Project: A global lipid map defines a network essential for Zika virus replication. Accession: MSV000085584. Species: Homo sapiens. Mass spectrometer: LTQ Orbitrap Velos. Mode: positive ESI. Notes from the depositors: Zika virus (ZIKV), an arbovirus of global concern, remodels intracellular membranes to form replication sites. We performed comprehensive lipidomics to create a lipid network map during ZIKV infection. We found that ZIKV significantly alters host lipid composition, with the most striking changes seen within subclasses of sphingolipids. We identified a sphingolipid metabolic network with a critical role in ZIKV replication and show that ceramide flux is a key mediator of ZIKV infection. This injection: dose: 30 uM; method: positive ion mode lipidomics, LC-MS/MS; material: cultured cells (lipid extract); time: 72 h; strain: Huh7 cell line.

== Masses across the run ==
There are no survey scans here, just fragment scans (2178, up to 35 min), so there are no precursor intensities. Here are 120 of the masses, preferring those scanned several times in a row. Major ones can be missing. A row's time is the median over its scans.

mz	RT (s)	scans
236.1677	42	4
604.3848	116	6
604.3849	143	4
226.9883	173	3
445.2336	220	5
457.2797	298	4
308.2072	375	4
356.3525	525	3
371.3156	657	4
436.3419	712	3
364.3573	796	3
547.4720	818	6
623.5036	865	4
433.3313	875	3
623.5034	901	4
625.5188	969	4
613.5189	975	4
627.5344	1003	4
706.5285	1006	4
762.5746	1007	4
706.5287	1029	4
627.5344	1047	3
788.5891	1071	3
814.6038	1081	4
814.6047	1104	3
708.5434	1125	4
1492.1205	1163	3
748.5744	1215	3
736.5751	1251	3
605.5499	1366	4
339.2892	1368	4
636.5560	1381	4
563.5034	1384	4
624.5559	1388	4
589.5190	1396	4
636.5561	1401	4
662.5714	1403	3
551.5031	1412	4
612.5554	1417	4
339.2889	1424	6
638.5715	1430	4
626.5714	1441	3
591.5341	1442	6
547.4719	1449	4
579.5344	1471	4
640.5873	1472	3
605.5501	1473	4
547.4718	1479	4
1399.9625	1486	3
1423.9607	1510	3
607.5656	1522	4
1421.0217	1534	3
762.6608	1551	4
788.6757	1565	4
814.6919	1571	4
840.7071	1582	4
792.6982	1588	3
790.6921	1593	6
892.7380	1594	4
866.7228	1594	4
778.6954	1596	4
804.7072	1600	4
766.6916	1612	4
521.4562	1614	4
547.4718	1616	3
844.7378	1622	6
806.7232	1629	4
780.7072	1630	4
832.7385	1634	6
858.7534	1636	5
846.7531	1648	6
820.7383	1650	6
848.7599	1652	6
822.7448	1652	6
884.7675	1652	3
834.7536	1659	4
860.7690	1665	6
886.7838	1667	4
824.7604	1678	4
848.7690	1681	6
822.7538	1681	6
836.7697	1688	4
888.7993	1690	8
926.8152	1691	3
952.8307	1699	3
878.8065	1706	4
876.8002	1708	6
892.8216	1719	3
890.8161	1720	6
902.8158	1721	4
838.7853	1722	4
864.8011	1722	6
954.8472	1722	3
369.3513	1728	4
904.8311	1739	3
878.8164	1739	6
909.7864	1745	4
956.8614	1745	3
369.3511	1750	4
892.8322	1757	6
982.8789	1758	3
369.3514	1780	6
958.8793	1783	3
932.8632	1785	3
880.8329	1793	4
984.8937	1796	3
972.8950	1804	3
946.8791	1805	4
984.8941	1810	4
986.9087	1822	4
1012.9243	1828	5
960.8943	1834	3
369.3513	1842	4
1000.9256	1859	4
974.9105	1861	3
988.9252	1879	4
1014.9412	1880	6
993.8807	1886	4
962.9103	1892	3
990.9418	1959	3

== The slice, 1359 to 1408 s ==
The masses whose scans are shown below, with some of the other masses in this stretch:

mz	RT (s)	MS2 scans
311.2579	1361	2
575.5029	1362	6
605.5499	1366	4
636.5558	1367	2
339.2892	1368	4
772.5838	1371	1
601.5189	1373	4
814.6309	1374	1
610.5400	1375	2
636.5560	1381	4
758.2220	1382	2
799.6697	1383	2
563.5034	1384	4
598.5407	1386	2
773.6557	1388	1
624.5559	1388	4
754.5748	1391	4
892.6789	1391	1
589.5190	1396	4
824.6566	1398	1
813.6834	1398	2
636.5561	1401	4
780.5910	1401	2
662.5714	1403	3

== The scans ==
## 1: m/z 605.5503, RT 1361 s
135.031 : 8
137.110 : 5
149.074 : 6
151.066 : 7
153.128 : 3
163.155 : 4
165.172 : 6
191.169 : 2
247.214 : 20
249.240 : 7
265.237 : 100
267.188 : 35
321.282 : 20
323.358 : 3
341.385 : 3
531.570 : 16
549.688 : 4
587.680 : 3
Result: The ion is C39H73O4+. This scan alone may not settle the call. Much of the strong signal is not assigned to this ion.

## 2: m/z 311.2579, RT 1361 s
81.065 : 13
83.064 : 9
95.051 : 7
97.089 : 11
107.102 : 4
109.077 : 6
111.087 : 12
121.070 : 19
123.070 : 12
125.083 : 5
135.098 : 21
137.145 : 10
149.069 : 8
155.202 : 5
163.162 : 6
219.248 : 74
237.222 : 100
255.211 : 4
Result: Ion formula probably C19H35O3+. Much of the strong signal is not assigned to this ion.

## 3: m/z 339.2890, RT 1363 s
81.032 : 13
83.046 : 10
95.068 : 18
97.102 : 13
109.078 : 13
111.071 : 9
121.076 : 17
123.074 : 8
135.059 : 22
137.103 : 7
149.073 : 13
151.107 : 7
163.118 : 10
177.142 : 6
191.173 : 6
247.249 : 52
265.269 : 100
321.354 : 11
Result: The ion is C21H39O3+. This scan alone may not settle the call. Much of the strong signal is not assigned to this ion.

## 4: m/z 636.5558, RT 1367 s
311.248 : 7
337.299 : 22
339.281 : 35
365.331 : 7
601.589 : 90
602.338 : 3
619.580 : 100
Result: Likely inorganic or metal-containing ion.

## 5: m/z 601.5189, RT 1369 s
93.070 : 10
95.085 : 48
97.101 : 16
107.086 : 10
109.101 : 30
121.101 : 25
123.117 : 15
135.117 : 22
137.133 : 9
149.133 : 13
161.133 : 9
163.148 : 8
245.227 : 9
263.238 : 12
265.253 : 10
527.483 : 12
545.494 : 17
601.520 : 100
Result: Ion formula probably C39H69O4+.
Peaks: 601.520: precursor; 545.494: C36H65O3+ loss of C3H4O; 527.483: C36H63O2+ loss of C3H6O2; 265.253: C18H33O+; 263.238: C18H31O+; 245.227: C18H29+; 163.148: C12H19+; 161.133: C12H17+; 149.133: C11H17+; 137.133: C10H17+; 135.117: C10H15+; 123.117: C9H15+; 121.101: C9H13+; 109.101: C8H13+; 107.086: C8H11+; 97.101: C7H13+; 95.085: C7H11+; 93.070: C7H9+

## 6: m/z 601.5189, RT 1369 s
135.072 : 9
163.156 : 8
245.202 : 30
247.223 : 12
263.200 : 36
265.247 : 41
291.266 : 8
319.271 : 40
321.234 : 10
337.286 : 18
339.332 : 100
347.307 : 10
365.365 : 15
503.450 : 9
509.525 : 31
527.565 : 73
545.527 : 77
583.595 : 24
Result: Ion formula probably C39H69O4+. This scan alone may not settle the call. Much of the strong signal is not assigned to this ion.

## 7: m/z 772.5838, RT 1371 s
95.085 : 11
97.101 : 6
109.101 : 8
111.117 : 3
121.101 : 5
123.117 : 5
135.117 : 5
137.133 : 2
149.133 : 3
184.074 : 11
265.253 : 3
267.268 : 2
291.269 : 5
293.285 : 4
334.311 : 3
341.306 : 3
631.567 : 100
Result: The ion is C43H83NO8P+. Class: Glycerophospholipids.
Peaks: 631.567: C41H75O4+; 291.269: C20H35O+; 184.074: C5H15NO4P+; 135.117: C10H15+; 123.117: C9H15+; 121.101: C9H13+; 109.101: C8H13+; 97.101: C7H13+; 95.085: C7H11+

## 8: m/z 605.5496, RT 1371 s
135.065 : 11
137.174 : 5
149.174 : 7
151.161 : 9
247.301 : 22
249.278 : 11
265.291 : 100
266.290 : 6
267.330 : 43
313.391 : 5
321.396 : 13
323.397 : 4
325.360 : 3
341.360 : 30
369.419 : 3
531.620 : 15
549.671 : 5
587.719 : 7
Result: The ion is C39H73O4+. This scan alone may not settle the call.

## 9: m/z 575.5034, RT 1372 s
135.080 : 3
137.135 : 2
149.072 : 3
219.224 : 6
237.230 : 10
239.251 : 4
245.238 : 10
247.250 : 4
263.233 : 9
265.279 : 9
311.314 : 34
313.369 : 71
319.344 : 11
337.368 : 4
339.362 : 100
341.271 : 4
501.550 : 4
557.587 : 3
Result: Ion formula probably C37H67O4+. Much of the strong signal is not assigned to this ion.

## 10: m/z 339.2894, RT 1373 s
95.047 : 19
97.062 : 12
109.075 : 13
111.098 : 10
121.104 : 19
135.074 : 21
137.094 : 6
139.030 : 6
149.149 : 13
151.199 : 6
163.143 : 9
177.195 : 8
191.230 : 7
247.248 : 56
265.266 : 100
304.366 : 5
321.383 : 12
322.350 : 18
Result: The ion is C21H39O3+. This scan alone may not settle the call. Much of the strong signal is not assigned to this ion.

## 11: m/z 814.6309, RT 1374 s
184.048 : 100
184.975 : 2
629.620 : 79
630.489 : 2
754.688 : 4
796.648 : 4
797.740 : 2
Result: Ion formula probably C46H89NO8P+.

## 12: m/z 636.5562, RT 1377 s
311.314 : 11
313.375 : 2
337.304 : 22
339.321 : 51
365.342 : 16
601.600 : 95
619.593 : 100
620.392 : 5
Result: The ion is C39H74NO5+. This scan alone may not settle the call. Much of the strong signal is not assigned to this ion.

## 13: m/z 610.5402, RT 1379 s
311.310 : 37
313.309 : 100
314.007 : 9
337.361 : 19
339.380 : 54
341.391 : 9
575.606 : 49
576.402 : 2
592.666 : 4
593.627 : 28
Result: Ion formula probably C37H72NO5+.

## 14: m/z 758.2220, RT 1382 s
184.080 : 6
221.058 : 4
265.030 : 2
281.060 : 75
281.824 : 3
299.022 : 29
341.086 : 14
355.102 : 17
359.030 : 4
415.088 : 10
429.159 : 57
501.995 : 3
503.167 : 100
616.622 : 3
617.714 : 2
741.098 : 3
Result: Likely siloxane background ion. This scan alone may not settle the call.

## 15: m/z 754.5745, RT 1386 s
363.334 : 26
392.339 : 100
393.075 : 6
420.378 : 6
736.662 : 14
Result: The ion is C43H81NO7P+. This scan alone may not settle the call.

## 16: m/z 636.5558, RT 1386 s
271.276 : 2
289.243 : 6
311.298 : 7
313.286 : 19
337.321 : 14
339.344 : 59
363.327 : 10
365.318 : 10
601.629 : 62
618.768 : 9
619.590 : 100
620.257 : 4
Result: The ion is C39H74NO5+. This scan alone may not settle the call. Much of the strong signal is not assigned to this ion.

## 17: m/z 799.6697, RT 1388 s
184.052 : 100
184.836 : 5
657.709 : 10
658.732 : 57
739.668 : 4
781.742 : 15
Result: Likely the lipid PE-Cer 44:2;O2 (C46H91N2O6P, [M+H]+). This scan alone may not settle the call.

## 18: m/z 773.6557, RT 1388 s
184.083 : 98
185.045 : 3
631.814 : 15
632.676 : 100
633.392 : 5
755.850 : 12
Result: Ion formula probably C44H90N2O6P+. This scan alone may not settle the call.

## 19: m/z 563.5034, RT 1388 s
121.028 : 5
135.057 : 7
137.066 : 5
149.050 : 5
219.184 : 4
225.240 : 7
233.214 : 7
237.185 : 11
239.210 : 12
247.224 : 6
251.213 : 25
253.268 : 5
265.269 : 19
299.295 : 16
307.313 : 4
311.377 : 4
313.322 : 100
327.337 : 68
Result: The ion is C36H67O4+. This scan alone may not settle the call. Much of the strong signal is not assigned to this ion.

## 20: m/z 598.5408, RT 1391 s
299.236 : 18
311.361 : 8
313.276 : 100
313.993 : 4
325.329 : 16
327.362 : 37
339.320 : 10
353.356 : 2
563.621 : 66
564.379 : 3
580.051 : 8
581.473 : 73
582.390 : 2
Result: Ion formula probably C36H72NO5+.

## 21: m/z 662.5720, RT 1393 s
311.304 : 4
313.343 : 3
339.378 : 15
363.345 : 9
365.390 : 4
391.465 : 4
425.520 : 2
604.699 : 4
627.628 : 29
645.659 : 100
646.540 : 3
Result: The ion is C41H76NO5+. This scan alone may not settle the call. Much of the strong signal is not assigned to this ion.

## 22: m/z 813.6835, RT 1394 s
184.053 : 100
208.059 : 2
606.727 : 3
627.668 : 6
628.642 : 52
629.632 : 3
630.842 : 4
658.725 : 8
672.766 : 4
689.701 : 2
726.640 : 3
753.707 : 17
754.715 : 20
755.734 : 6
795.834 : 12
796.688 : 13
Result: Likely the lipid SM 42:2;O2 (C47H93N2O6P, [M+H]+). This scan alone may not settle the call.
Peaks: 658.725: C46H92N+; 628.642: C43H82NO+

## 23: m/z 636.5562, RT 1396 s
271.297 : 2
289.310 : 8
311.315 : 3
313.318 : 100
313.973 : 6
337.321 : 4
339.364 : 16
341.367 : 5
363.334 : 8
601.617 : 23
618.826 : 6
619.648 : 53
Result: The ion is C39H74NO5+. This scan alone may not settle the call. Much of the strong signal is not assigned to this ion.

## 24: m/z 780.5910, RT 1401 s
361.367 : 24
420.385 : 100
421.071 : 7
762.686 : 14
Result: Tentatively the lipid PE 40:3 (C45H84NO8P, [M+H-H2O]+).
Peaks: 420.385: C27H50NO2+

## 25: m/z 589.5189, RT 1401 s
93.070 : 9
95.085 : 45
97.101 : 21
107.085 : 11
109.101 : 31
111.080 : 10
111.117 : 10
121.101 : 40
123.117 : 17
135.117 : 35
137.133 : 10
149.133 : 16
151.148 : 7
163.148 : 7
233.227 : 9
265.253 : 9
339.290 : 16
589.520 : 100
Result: The ion is C38H69O4+. Class: Glycerolipids.
Peaks: 589.520: precursor; 339.290: C21H39O3+; 265.253: C18H33O+; 233.227: C17H29+; 163.148: C12H19+; 151.148: C11H19+; 149.133: C11H17+; 137.133: C10H17+; 135.117: C10H15+; 123.117: C9H15+; 121.101: C9H13+; 111.117: C8H15+; 111.080: C7H11O+; 109.101: C8H13+; 107.085: C8H11+; 97.101: C7H13+; 95.085: C7H11+; 93.070: C7H9+

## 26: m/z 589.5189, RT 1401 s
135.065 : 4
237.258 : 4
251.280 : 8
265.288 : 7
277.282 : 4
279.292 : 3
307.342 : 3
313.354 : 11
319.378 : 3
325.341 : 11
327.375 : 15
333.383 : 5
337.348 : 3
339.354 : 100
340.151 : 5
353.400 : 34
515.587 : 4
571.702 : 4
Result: Ion formula probably C38H69O4+. Much of the strong signal is not assigned to this ion.

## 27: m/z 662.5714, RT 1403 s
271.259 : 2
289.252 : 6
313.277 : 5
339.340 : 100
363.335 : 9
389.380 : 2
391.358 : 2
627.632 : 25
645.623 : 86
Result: The ion is C41H76NO5+. This scan alone may not settle the call. Much of the strong signal is not assigned to this ion.

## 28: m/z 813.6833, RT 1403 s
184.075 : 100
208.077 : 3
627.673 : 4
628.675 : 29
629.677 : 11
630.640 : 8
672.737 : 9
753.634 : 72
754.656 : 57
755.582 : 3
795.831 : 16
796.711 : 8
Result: Lipid: SM 42:2;O2 (C47H93N2O6P, [M+H]+).
Peaks: 628.675: C44H86N+; 184.075: C12H10NO+

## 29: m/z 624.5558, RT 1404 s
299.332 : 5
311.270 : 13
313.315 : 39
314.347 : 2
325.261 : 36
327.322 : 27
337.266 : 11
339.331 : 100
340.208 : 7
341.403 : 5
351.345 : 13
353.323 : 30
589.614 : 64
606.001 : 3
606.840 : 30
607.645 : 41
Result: Ion formula probably C38H74NO5+. This scan alone may not settle the call. Much of the strong signal is not assigned to this ion.

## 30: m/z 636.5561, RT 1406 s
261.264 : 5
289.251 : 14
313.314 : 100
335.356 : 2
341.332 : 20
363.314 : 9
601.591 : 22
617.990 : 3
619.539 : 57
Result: Ion formula probably C39H74NO5+. Much of the strong signal is not assigned to this ion.

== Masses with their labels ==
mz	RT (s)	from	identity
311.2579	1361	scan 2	tentatively C19H35O3+ (the spectrum may be mixed)
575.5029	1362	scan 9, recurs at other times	tentatively C37H67O4+ (the spectrum may be mixed) (perhaps background, or a peak's tail)
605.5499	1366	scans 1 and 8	probably C39H73O4+ (the spectrum may be mixed)
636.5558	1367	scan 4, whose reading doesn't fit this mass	not assigned
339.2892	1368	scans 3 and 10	probably C21H39O3+ (the spectrum may be mixed)
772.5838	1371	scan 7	C43H83NO8P+
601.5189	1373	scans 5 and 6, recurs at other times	tentatively C39H69O4+ (perhaps background, or a peak's tail)
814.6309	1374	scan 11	tentatively C46H89NO8P+
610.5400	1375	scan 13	tentatively C37H72NO5+
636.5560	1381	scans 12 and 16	probably C39H74NO5+ (the spectrum may be mixed)
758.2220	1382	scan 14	probably a siloxane background ion
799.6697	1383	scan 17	likely PE-Cer 44:2;O2, C46H91N2O6P [M+H]+
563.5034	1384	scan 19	probably C36H67O4+ (the spectrum may be mixed)
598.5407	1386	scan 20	tentatively C36H72NO5+
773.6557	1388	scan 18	tentatively C44H90N2O6P+
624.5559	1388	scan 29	tentatively C38H74NO5+ (the spectrum may be mixed)
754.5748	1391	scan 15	probably C43H81NO7P+
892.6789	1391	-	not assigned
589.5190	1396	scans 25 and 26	C38H69O4+
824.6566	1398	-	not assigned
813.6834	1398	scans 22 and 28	likely SM 42:2;O2, C47H93N2O6P [M+H]+
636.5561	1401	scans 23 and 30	probably C39H74NO5+ (the spectrum may be mixed)
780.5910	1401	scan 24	tentatively PE 40:3, C45H84NO8P [M+H-H2O]+
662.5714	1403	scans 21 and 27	probably C41H76NO5+ (the spectrum may be mixed)